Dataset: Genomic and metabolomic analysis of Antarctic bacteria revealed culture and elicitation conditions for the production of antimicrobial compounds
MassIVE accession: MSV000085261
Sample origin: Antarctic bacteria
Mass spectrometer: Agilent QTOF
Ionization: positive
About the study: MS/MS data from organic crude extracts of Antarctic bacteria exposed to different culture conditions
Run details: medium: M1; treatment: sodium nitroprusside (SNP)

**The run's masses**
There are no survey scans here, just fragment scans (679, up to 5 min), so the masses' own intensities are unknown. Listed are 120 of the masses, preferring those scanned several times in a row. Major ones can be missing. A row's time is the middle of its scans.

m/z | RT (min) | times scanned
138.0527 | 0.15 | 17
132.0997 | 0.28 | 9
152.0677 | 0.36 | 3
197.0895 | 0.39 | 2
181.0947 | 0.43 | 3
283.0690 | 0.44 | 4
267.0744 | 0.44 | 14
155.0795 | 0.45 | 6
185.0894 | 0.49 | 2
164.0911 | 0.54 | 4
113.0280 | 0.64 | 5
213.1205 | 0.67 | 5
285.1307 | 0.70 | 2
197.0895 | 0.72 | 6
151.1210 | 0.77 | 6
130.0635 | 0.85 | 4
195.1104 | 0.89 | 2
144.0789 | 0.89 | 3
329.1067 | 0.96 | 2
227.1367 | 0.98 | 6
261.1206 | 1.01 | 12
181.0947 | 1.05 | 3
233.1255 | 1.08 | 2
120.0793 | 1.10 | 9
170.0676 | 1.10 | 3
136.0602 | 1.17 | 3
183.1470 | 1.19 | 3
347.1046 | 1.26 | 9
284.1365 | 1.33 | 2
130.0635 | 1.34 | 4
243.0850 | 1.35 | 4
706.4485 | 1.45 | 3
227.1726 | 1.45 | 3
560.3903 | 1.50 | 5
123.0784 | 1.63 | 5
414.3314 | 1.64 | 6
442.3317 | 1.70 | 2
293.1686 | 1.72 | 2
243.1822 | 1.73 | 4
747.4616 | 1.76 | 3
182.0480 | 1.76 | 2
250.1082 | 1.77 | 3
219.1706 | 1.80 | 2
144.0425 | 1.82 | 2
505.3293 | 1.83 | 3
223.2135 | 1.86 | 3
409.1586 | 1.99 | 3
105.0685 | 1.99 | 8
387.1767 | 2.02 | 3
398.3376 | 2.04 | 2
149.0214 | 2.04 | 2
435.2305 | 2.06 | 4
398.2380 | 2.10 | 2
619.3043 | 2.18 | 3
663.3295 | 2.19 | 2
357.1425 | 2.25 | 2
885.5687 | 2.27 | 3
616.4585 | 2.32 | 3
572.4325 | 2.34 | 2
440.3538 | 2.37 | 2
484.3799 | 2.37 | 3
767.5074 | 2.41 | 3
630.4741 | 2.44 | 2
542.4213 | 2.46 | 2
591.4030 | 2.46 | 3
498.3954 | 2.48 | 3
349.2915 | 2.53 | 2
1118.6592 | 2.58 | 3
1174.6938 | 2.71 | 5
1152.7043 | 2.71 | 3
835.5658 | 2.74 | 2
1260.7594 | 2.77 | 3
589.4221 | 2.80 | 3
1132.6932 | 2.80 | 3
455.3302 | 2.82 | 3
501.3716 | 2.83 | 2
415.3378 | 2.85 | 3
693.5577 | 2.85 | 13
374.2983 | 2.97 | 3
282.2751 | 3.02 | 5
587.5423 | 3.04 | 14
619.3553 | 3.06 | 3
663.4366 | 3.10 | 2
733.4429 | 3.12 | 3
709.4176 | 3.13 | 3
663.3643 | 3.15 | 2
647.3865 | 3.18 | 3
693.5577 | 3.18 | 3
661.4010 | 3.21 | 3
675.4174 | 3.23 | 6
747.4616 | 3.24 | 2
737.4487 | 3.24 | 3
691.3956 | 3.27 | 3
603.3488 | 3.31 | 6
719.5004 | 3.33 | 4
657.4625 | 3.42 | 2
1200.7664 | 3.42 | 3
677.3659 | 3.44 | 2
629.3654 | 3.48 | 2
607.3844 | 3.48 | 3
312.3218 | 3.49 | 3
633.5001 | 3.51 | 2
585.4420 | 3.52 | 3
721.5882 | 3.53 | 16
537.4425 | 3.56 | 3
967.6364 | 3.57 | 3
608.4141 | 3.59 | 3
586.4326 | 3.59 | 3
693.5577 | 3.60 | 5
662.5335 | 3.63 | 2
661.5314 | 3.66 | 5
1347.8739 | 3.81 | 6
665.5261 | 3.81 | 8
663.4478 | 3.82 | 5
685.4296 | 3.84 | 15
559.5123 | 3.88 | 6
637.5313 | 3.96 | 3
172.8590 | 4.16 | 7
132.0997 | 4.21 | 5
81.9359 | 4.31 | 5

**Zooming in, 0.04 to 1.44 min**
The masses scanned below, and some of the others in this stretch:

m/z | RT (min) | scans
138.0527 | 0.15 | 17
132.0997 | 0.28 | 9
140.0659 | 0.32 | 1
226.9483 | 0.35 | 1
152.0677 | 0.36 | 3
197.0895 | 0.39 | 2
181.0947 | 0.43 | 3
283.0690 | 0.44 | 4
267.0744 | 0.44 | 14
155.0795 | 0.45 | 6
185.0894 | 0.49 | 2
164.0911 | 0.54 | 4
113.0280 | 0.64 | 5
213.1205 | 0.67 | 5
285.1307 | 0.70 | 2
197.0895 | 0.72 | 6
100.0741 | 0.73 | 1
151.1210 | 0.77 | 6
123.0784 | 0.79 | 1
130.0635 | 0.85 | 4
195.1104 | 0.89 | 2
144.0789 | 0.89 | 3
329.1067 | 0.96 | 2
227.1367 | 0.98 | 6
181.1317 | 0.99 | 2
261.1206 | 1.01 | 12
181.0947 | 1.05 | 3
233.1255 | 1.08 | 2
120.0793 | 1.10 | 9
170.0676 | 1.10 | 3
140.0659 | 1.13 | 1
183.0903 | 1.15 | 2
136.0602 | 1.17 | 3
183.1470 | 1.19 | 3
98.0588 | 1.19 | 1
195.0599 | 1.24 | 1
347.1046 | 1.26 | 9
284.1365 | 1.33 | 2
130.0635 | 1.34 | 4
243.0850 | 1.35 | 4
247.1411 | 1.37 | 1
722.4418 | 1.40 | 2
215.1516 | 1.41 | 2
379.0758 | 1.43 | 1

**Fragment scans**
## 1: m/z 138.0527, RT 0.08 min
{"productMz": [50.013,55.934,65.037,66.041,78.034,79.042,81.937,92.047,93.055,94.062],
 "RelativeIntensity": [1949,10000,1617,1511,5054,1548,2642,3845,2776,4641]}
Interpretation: Losses from the precursor: CO2 to 94.062, CH2O2 to 92.047. No confident formula. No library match.

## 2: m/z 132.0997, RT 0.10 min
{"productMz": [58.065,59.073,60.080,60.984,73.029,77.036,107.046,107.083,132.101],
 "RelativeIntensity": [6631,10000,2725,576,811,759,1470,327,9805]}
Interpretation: Likely formula C6H13NO2 ([M+H]+, ion C6H14NO2+).
Peak assignments:
- m/z 58.065 C3H8N+ loss of C3H6O2
- m/z 60.080 C3H10N+ loss of C3H4O2
- m/z 73.029 C3H5O2+ loss of C3H9N
- m/z 132.101 C6H14NO2+ precursor
Candidates for C6H13NO2 [M+H]+, with the chance of each:
- 0.56 Beta-alanine betaine, C[N+](C)(C)CCC(=O)[O-]
- 0.44 not listed

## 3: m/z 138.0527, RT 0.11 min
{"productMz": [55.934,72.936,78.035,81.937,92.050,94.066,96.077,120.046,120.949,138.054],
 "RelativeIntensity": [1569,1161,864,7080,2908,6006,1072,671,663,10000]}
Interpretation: The ion is C7H8NO2+.

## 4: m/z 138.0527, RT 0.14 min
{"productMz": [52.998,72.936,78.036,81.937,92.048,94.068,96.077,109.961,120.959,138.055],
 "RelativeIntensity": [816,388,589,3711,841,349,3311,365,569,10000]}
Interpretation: Losses from the precursor: CH2O2 to 92.048. No confident formula. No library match.

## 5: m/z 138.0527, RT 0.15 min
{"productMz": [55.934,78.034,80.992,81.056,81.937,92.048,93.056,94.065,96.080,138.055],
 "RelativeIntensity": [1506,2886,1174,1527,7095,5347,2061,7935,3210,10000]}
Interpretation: Best ion formula, uncertain: C7H8NO2+.
Peak assignments:
- m/z 78.034 C5H4N+ loss of C2H4O2
- m/z 92.048 C6H6N+ loss of CH2O2
- m/z 94.065 C6H8N+ loss of CO2
- m/z 138.055 C7H8NO2+ precursor

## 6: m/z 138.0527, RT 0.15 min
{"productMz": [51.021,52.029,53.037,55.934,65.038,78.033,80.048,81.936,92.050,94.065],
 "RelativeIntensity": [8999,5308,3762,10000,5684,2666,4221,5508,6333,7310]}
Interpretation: The ion is C7H8NO2+. Much of the strong signal is not assigned to this ion.

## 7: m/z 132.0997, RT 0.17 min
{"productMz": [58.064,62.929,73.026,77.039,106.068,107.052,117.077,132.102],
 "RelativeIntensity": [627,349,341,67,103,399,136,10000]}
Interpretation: Likely formula C6H13NO2 ([M+H]+, ion C6H14NO2+).

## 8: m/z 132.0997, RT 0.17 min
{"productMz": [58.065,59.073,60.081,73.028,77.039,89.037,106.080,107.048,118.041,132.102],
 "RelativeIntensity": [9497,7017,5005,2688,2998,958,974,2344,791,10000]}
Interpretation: Likely formula C6H13NO2 ([M+H]+, ion C6H14NO2+).
Peak assignments:
- m/z 58.065 C3H8N+ loss of C3H6O2
- m/z 60.081 C3H10N+ loss of C3H4O2
- m/z 73.028 C3H5O2+ loss of C3H9N
- m/z 132.102 C6H14NO2+ precursor
Candidates for C6H13NO2 [M+H]+, with the chance of each:
- 0.55 Beta-alanine betaine, C[N+](C)(C)CCC(=O)[O-]
- 0.45 not listed

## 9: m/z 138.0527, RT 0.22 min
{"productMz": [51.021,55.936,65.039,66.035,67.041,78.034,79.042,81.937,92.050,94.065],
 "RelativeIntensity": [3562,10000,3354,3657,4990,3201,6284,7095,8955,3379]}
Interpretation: Best ion formula, uncertain: C5H9NNaO2+. This scan alone may not settle the call.

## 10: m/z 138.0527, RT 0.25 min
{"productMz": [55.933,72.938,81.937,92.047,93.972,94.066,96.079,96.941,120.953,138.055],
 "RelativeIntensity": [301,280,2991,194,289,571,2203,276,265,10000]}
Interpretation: Best ion formula, uncertain: C7H8NO2+.

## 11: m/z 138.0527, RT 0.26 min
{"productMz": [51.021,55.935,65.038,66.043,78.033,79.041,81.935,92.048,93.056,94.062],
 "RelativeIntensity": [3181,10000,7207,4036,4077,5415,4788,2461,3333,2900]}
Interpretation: Best ion formula, uncertain: C5H9NNaO2+. This scan alone may not settle the call.
Peak assignments:
- m/z 78.033 C5H4N+
- m/z 92.048 C4H7NNa+ loss of CH2O2
- m/z 94.062 C4H9NNa+ loss of CO2

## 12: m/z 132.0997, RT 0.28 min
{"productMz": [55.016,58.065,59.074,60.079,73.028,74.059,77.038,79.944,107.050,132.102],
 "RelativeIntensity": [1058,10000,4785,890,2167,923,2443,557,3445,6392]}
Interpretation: Likely formula C6H13NO2 ([M+H]+, ion C6H14NO2+).
Peak assignments:
- m/z 55.016 C3H3O+
- m/z 58.065 C3H8N+ loss of C3H6O2
- m/z 73.028 C3H5O2+ loss of C3H9N
- m/z 74.059 C3H8NO+ loss of C3H6O
- m/z 132.102 C6H14NO2+ precursor
Candidates for C6H13NO2 [M+H]+, with the chance of each:
- 0.55 Beta-alanine betaine, C[N+](C)(C)CCC(=O)[O-]
- 0.45 not listed

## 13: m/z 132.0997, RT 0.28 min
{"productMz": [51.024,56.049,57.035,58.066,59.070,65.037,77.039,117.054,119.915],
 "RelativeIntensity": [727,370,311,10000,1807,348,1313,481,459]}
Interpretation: Likely formula C6H13NO2 ([M+H]+, ion C6H14NO2+).
Peak assignments:
- m/z 51.024 C4H3+
- m/z 58.066 C3H8N+ loss of C3H6O2
Candidates, with the chance of each:
- 0.29 Alanine betaine, CC(C(=O)[O-])[N+](C)(C)C as [M+H]+
- 0.07 (2-methoxy-2-oxoethyl)-trimethylazanium, COC(=O)C[N+](C)(C)C as [M]+
- 0.04 Beta-alanine betaine, C[N+](C)(C)CCC(=O)[O-] as [M+H]+
- 0.04 (3-hydroxy-2-oxopropyl)-trimethylazanium, C[N+](C)(C)CC(=O)CO as [M]+
- 0.56 not listed

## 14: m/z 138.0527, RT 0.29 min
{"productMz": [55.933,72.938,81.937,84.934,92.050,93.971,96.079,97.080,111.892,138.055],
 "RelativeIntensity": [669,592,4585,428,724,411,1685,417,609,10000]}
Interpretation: Best ion formula, uncertain: C7H8NO2+.

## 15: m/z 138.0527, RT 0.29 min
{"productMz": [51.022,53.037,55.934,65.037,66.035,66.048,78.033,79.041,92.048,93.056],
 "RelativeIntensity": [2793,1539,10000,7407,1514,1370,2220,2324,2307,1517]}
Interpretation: The ion is C7H8NO2+.
Peak assignments:
- m/z 51.022 C4H3+ loss of C3H5NO2
- m/z 53.037 C4H5+ loss of C3H3NO2
- m/z 65.037 C5H5+ loss of C2H3NO2
- m/z 66.035 C4H4N+ loss of C3H4O2
- m/z 78.033 C5H4N+ loss of C2H4O2
- m/z 92.048 C6H6N+ loss of CH2O2

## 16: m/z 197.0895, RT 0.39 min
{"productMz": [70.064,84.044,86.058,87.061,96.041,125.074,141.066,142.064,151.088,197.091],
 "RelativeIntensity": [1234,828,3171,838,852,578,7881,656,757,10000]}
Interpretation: The ion is C9H13N2O3+. This scan alone may not settle the call.
Peak assignments:
- m/z 70.064 C4H8N+ loss of C5H5NO3
- m/z 84.044 C4H6NO+ loss of C5H7NO2
- m/z 141.066 C6H9N2O2+ loss of C3H4O
- m/z 197.091 C9H13N2O3+ precursor
Candidates, with the chance of each:
- 0.10 CC=C1NC(=O)C2CC(O)CN2C1=O as [M+H]+ (in silico)
- 0.05 O=C1NC(CCO)C(=O)N2CC(O)CC12 as [M+H-H2O]+
- 0.85 not listed

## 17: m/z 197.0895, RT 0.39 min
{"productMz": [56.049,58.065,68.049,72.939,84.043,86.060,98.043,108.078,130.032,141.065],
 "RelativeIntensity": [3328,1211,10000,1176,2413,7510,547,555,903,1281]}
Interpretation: Likely formula C9H12N2O3 ([M+H]+, ion C9H13N2O3+).
Peak assignments:
- m/z 56.049 C3H6N+ loss of C6H7NO3
- m/z 58.065 C3H8N+ loss of C6H5NO3
- m/z 68.049 C4H6N+ loss of C5H7NO3
- m/z 84.043 C4H6NO+ loss of C5H7NO2
- m/z 86.060 C4H8NO+ loss of C5H5NO2
- m/z 141.065 C6H9N2O2+ loss of C3H4O
Candidates for C9H12N2O3 [M+H]+, with the chance of each:
- 0.04 C=CCN1C(=O)N2CCCC2(O)C1=O
- 0.03 C=CCN1C(=O)C2CC(O)CN2C1=O (in silico)
- 0.03 C=CC1NC(=O)C2CC(O)CN2C1=O (in silico)
- 0.03 O=C1C2CC(O)CN2C(=O)N1C1CC1 (in silico)
- 0.87 not listed

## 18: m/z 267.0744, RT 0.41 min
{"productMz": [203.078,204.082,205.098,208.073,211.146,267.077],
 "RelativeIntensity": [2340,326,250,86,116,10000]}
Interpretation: Best ion formula, uncertain: C10H16N2NaO3S+. This scan alone may not settle the call.
Peak assignments:
- m/z 203.078 C9H12N2NaO2+ loss of CH4OS
- m/z 267.077 C10H16N2NaO3S+ precursor
Candidates for C10H16N2O3S [M+Na]+, with the chance of each:
- 0.26 Cyclo(L-Pro-OMet), C[S+]([O-])CCC1NC(=O)C2CCCN2C1=O
- 0.74 not listed

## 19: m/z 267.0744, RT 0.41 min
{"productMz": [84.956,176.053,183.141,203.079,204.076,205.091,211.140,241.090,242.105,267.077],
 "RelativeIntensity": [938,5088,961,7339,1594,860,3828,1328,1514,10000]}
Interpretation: Best ion formula, uncertain: C10H16N2NaO3S+. This scan alone may not settle the call.
Peak assignments:
- m/z 176.053 C10H10NS+
- m/z 203.079 C9H12N2NaO2+ loss of CH4OS
- m/z 267.077 C10H16N2NaO3S+ precursor
Candidates for C10H16N2O3S [M+Na]+, with the chance of each:
- 0.26 Cyclo(L-Pro-OMet), C[S+]([O-])CCC1NC(=O)C2CCCN2C1=O
- 0.74 not listed

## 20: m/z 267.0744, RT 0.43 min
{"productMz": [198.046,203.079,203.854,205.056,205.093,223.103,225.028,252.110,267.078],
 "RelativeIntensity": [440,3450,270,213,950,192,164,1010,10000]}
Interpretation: Best ion formula, uncertain: C10H16N2NaO3S+. This scan alone may not settle the call.
Peak assignments:
- m/z 203.079 C9H12N2NaO2+ loss of CH4OS
- m/z 205.093 C9H14N2NaO2+ loss of CH2OS
- m/z 223.103 C9H16N2NaO3+ loss of CS
- m/z 225.028 C7H10N2NaO3S+ loss of C3H6
- m/z 267.078 C10H16N2NaO3S+ precursor
Candidates for C10H16N2O3S [M+Na]+, with the chance of each:
- 0.26 Cyclo(L-Pro-OMet), C[S+]([O-])CCC1NC(=O)C2CCCN2C1=O
- 0.74 not listed

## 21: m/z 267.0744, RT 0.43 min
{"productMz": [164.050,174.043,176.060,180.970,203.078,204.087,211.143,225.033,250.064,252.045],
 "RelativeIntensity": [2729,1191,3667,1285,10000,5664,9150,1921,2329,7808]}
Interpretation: Best ion formula, uncertain: C10H16N2NaO3S+. This scan alone may not settle the call.
Peak assignments:
- m/z 164.050 C7H11NNaS+ loss of C3H5NO3
- m/z 203.078 C9H12N2NaO2+ loss of CH4OS
Candidates for C10H16N2O3S [M+Na]+, with the chance of each:
- 0.26 Cyclo(L-Pro-OMet), C[S+]([O-])CCC1NC(=O)C2CCCN2C1=O
- 0.74 not listed

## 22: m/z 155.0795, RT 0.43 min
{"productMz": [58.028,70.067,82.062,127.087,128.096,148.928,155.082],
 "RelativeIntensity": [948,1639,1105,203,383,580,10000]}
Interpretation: Best ion formula, uncertain: C7H11N2O2+. This scan alone may not settle the call.

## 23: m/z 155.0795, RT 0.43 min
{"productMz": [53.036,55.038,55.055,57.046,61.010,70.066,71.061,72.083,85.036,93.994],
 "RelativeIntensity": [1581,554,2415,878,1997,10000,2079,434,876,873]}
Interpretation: Likely formula C7H10N2O2 ([M+H]+, ion C7H11N2O2+). This scan alone may not settle the call.
Peak assignments:
- m/z 55.055 C4H7+ loss of C3H4N2O2
- m/z 57.046 C2H5N2+ loss of C5H6O2
- m/z 70.066 C4H8N+ loss of C3H3NO2
- m/z 71.061 C3H7N2+ loss of C4H4O2
Candidates for C7H10N2O2 [M+H]+, with the chance of each:
- 0.28 Cyclo-prolylglycine, O=C1NCC(=O)N2CCCC12
- 0.11 3-prop-2-enylpiperazine-2,5-dione, C=CCC1NC(=O)CNC1=O
- 0.05 3-propan-2-ylidenepiperazine-2,5-dione, CC(C)=C1NC(=O)CNC1=O
- 0.56 not listed

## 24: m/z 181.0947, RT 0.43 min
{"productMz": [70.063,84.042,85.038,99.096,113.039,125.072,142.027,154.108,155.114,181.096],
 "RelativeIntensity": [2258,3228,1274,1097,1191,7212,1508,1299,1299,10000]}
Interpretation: The ion is C9H13N2O2+. This scan alone may not settle the call.
Peak assignments:
- m/z 70.063 C4H8N+ loss of C5H5NO2
- m/z 85.038 C3H5N2O+ loss of C6H8O
- m/z 125.072 C6H9N2O+ loss of C3H4O
- m/z 181.096 C9H13N2O2+ precursor

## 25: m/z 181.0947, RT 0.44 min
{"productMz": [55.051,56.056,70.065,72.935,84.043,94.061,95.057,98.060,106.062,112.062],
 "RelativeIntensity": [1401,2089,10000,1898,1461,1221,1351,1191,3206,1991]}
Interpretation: The ion is C9H13N2O2+. This scan alone may not settle the call.
Peak assignments:
- m/z 70.065 C4H8N+ loss of C5H5NO2
- m/z 84.043 C4H6NO+ loss of C5H7NO
- m/z 98.060 C5H8NO+ loss of C4H5NO

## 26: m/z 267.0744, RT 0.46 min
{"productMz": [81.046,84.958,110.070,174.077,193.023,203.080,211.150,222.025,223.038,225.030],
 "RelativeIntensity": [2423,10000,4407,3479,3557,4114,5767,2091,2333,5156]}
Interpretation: Best ion formula, uncertain: C10H16N2NaO3S+. This scan alone may not settle the call.

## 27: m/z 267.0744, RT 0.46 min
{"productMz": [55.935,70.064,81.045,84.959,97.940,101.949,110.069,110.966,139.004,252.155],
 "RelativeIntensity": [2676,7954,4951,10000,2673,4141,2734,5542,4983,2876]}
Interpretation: Best ion formula, uncertain: C10H16N2NaO3S+. This scan alone may not settle the call.
Peak assignments:
- m/z 70.064 C4H8N+ loss of C6H8NNaO3S
- m/z 81.045 C4H5N2+ loss of C6H11NaO3S
Candidates for C10H16N2O3S [M+Na]+, with the chance of each:
- 0.26 Cyclo(L-Pro-OMet), C[S+]([O-])CCC1NC(=O)C2CCCN2C1=O
- 0.74 not listed

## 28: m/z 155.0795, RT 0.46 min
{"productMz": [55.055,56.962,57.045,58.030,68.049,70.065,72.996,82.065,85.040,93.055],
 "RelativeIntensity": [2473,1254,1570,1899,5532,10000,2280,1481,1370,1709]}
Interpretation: Likely formula C7H10N2O2 ([M+H]+, ion C7H11N2O2+). This scan alone may not settle the call.
Peak assignments:
- m/z 55.055 C4H7+ loss of C3H4N2O2
- m/z 57.045 C2H5N2+ loss of C5H6O2
- m/z 58.030 C2H4NO+ loss of C5H7NO
- m/z 68.049 C4H6N+ loss of C3H5NO2
- m/z 70.065 C4H8N+ loss of C3H3NO2
- m/z 82.065 C5H8N+ loss of C2H3NO2
- m/z 85.040 C3H5N2O+ loss of C4H6O
Candidates for C7H10N2O2 [M+H]+, with the chance of each:
- 0.28 Cyclo-prolylglycine, O=C1NCC(=O)N2CCCC12
- 0.11 3-prop-2-enylpiperazine-2,5-dione, C=CCC1NC(=O)CNC1=O
- 0.05 3-propan-2-ylidenepiperazine-2,5-dione, CC(C)=C1NC(=O)CNC1=O
- 0.56 not listed

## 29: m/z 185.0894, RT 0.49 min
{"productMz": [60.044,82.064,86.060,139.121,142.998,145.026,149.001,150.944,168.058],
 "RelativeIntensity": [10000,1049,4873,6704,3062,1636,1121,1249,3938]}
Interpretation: By mass alone: 86.060 C4H8NO+, 60.044 C2H6NO+. No confident formula. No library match.

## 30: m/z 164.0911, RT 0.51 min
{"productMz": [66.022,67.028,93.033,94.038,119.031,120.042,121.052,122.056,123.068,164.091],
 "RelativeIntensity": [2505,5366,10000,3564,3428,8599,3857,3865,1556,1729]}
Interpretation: Level 3: C7H9N5 | [M+H]+ | 6-dimethylaminopurine or isomer | CN(C)c1ncnc2[nH]cnc12. Belongs to Organoheterocyclic compounds > Imidazopyrimidines.
Peak assignments:
- m/z 67.028 C3H3N2+ loss of C4H7N3
- m/z 121.052 C5H5N4+ loss of C2H5N

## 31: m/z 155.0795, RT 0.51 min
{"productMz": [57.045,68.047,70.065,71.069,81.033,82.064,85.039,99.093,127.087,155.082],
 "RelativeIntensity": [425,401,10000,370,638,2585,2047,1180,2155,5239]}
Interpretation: [M+H]+ of C7H10N2O2; probably Cyclo-prolylglycine, O=C1NCC(=O)N2CCCC12 or a near isomer.
Peak assignments:
- m/z 57.045 C2H5N2+ loss of C5H6O2
- m/z 70.065 C4H8N+ loss of C3H3NO2
- m/z 81.033 C5H5O+ loss of C2H6N2O
- m/z 82.064 C5H8N+ loss of C2H3NO2
- m/z 85.039 C3H5N2O+ loss of C4H6O
- m/z 99.093 C5H11N2+ loss of C2O2
- m/z 127.087 C6H11N2O+ loss of CO
- m/z 155.082 C7H11N2O2+ precursor

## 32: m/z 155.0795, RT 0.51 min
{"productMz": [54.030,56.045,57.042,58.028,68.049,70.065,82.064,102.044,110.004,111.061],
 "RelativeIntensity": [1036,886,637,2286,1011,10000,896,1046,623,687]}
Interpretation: [M+H]+ of C7H10N2O2; a weak lead is Cyclo-prolylglycine, O=C1NCC(=O)N2CCCC12 or something close to it.
Peak assignments:
- m/z 58.028 C2H4NO+ loss of C5H7NO
- m/z 68.049 C4H6N+ loss of C3H5NO2
- m/z 70.065 C4H8N+ loss of C3H3NO2
- m/z 82.064 C5H8N+ loss of C2H3NO2

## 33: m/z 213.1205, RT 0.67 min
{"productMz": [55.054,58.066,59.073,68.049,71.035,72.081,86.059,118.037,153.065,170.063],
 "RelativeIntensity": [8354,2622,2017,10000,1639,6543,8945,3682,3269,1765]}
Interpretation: Likely formula C10H16N2O3 ([M+H]+, ion C10H17N2O3+). Class: Carboxylic acids and derivatives.
Peak assignments:
- m/z 55.054 C4H7+ loss of C6H10N2O3
- m/z 58.066 C3H8N+ loss of C7H9NO3
- m/z 68.049 C4H6N+ loss of C6H11NO3
- m/z 72.081 C4H10N+ loss of C6H7NO3
- m/z 86.059 C4H8NO+ loss of C6H9NO2
- m/z 153.065 C7H9N2O2+ loss of C3H8O
Candidates for C10H16N2O3 [M+H]+, with the chance of each:
- 0.49 CC(C)C1NC(=O)C2CC(O)CN2C1=O
- 0.10 CC(C)C1NC(=O)C2C(O)CCN2C1=O
- 0.41 not listed

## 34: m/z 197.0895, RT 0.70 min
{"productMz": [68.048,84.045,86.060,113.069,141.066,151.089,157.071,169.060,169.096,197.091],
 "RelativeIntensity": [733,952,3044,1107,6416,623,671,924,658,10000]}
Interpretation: The ion is C9H13N2O3+.
Peak assignments:
- m/z 68.048 C4H6N+ loss of C5H7NO3
- m/z 84.045 C4H6NO+ loss of C5H7NO2
- m/z 86.060 C4H8NO+ loss of C5H5NO2
- m/z 141.066 C6H9N2O2+ loss of C3H4O
- m/z 169.060 C7H9N2O3+ loss of C2H4
- m/z 169.096 C8H13N2O2+ loss of CO
- m/z 197.091 C9H13N2O3+ precursor
Candidates, with the chance of each:
- 0.11 CC=C1NC(=O)C2CC(O)CN2C1=O as [M+H]+ (in silico)
- 0.05 O=C1NC(CCO)C(=O)N2CC(O)CC12 as [M+H-H2O]+
- 0.84 not listed

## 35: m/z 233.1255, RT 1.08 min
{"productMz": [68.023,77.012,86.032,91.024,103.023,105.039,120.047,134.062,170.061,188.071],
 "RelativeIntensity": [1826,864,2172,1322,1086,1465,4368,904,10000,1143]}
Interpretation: The ion is C11H18N2NaO2+. Another ion of the same compound would help confirm this. Much of the strong signal is not assigned to this ion.

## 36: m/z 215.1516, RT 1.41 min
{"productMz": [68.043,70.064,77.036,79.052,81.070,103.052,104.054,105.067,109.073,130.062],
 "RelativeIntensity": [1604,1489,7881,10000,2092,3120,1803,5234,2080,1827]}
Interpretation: By mass alone: 70.064 C4H8N+. No confident formula. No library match.

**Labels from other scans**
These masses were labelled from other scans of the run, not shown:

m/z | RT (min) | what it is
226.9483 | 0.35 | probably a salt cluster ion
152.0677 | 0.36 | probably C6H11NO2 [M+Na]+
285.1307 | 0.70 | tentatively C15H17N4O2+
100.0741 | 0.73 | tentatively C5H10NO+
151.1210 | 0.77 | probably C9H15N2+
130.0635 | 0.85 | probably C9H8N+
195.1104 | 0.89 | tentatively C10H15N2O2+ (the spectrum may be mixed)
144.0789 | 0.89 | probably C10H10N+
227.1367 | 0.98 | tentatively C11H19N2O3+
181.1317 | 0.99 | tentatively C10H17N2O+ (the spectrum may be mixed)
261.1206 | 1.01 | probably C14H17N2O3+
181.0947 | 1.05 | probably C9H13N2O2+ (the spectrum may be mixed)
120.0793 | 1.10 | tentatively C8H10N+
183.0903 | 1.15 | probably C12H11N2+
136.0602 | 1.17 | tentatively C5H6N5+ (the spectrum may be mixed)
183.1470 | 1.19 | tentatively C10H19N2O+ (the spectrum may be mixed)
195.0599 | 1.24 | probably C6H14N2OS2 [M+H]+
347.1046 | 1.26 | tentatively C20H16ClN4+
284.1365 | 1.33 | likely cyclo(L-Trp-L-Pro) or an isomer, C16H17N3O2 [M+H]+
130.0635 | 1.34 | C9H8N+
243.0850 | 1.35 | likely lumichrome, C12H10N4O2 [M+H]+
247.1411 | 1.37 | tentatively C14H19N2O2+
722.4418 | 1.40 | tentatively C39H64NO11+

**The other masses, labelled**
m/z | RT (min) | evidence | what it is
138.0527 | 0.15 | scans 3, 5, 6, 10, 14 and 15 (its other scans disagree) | probably C7H8NO2+
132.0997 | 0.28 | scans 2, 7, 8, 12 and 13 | probably C6H13NO2 [M+H]+
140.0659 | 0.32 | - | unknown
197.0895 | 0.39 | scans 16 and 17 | probably C9H12N2O3 [M+H]+
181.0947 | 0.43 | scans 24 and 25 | probably C9H13N2O2+
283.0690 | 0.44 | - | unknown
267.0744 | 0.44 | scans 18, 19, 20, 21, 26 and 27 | tentatively C10H16N2NaO3S+
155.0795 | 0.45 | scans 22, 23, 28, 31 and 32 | likely Cyclo-prolylglycine or an isomer, C7H10N2O2 [M+H]+
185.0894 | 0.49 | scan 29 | unknown
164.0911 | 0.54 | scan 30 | tentatively 6-dimethylaminopurine or an isomer, C7H9N5 [M+H]+
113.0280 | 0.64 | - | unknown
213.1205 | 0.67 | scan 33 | probably C10H16N2O3 [M+H]+
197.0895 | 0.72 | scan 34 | C9H13N2O3+
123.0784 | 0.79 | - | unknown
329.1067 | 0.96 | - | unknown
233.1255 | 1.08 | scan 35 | probably C11H18N2NaO2+ (the spectrum may be mixed)
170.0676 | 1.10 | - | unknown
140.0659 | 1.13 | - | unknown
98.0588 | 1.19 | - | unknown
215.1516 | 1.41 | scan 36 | unknown
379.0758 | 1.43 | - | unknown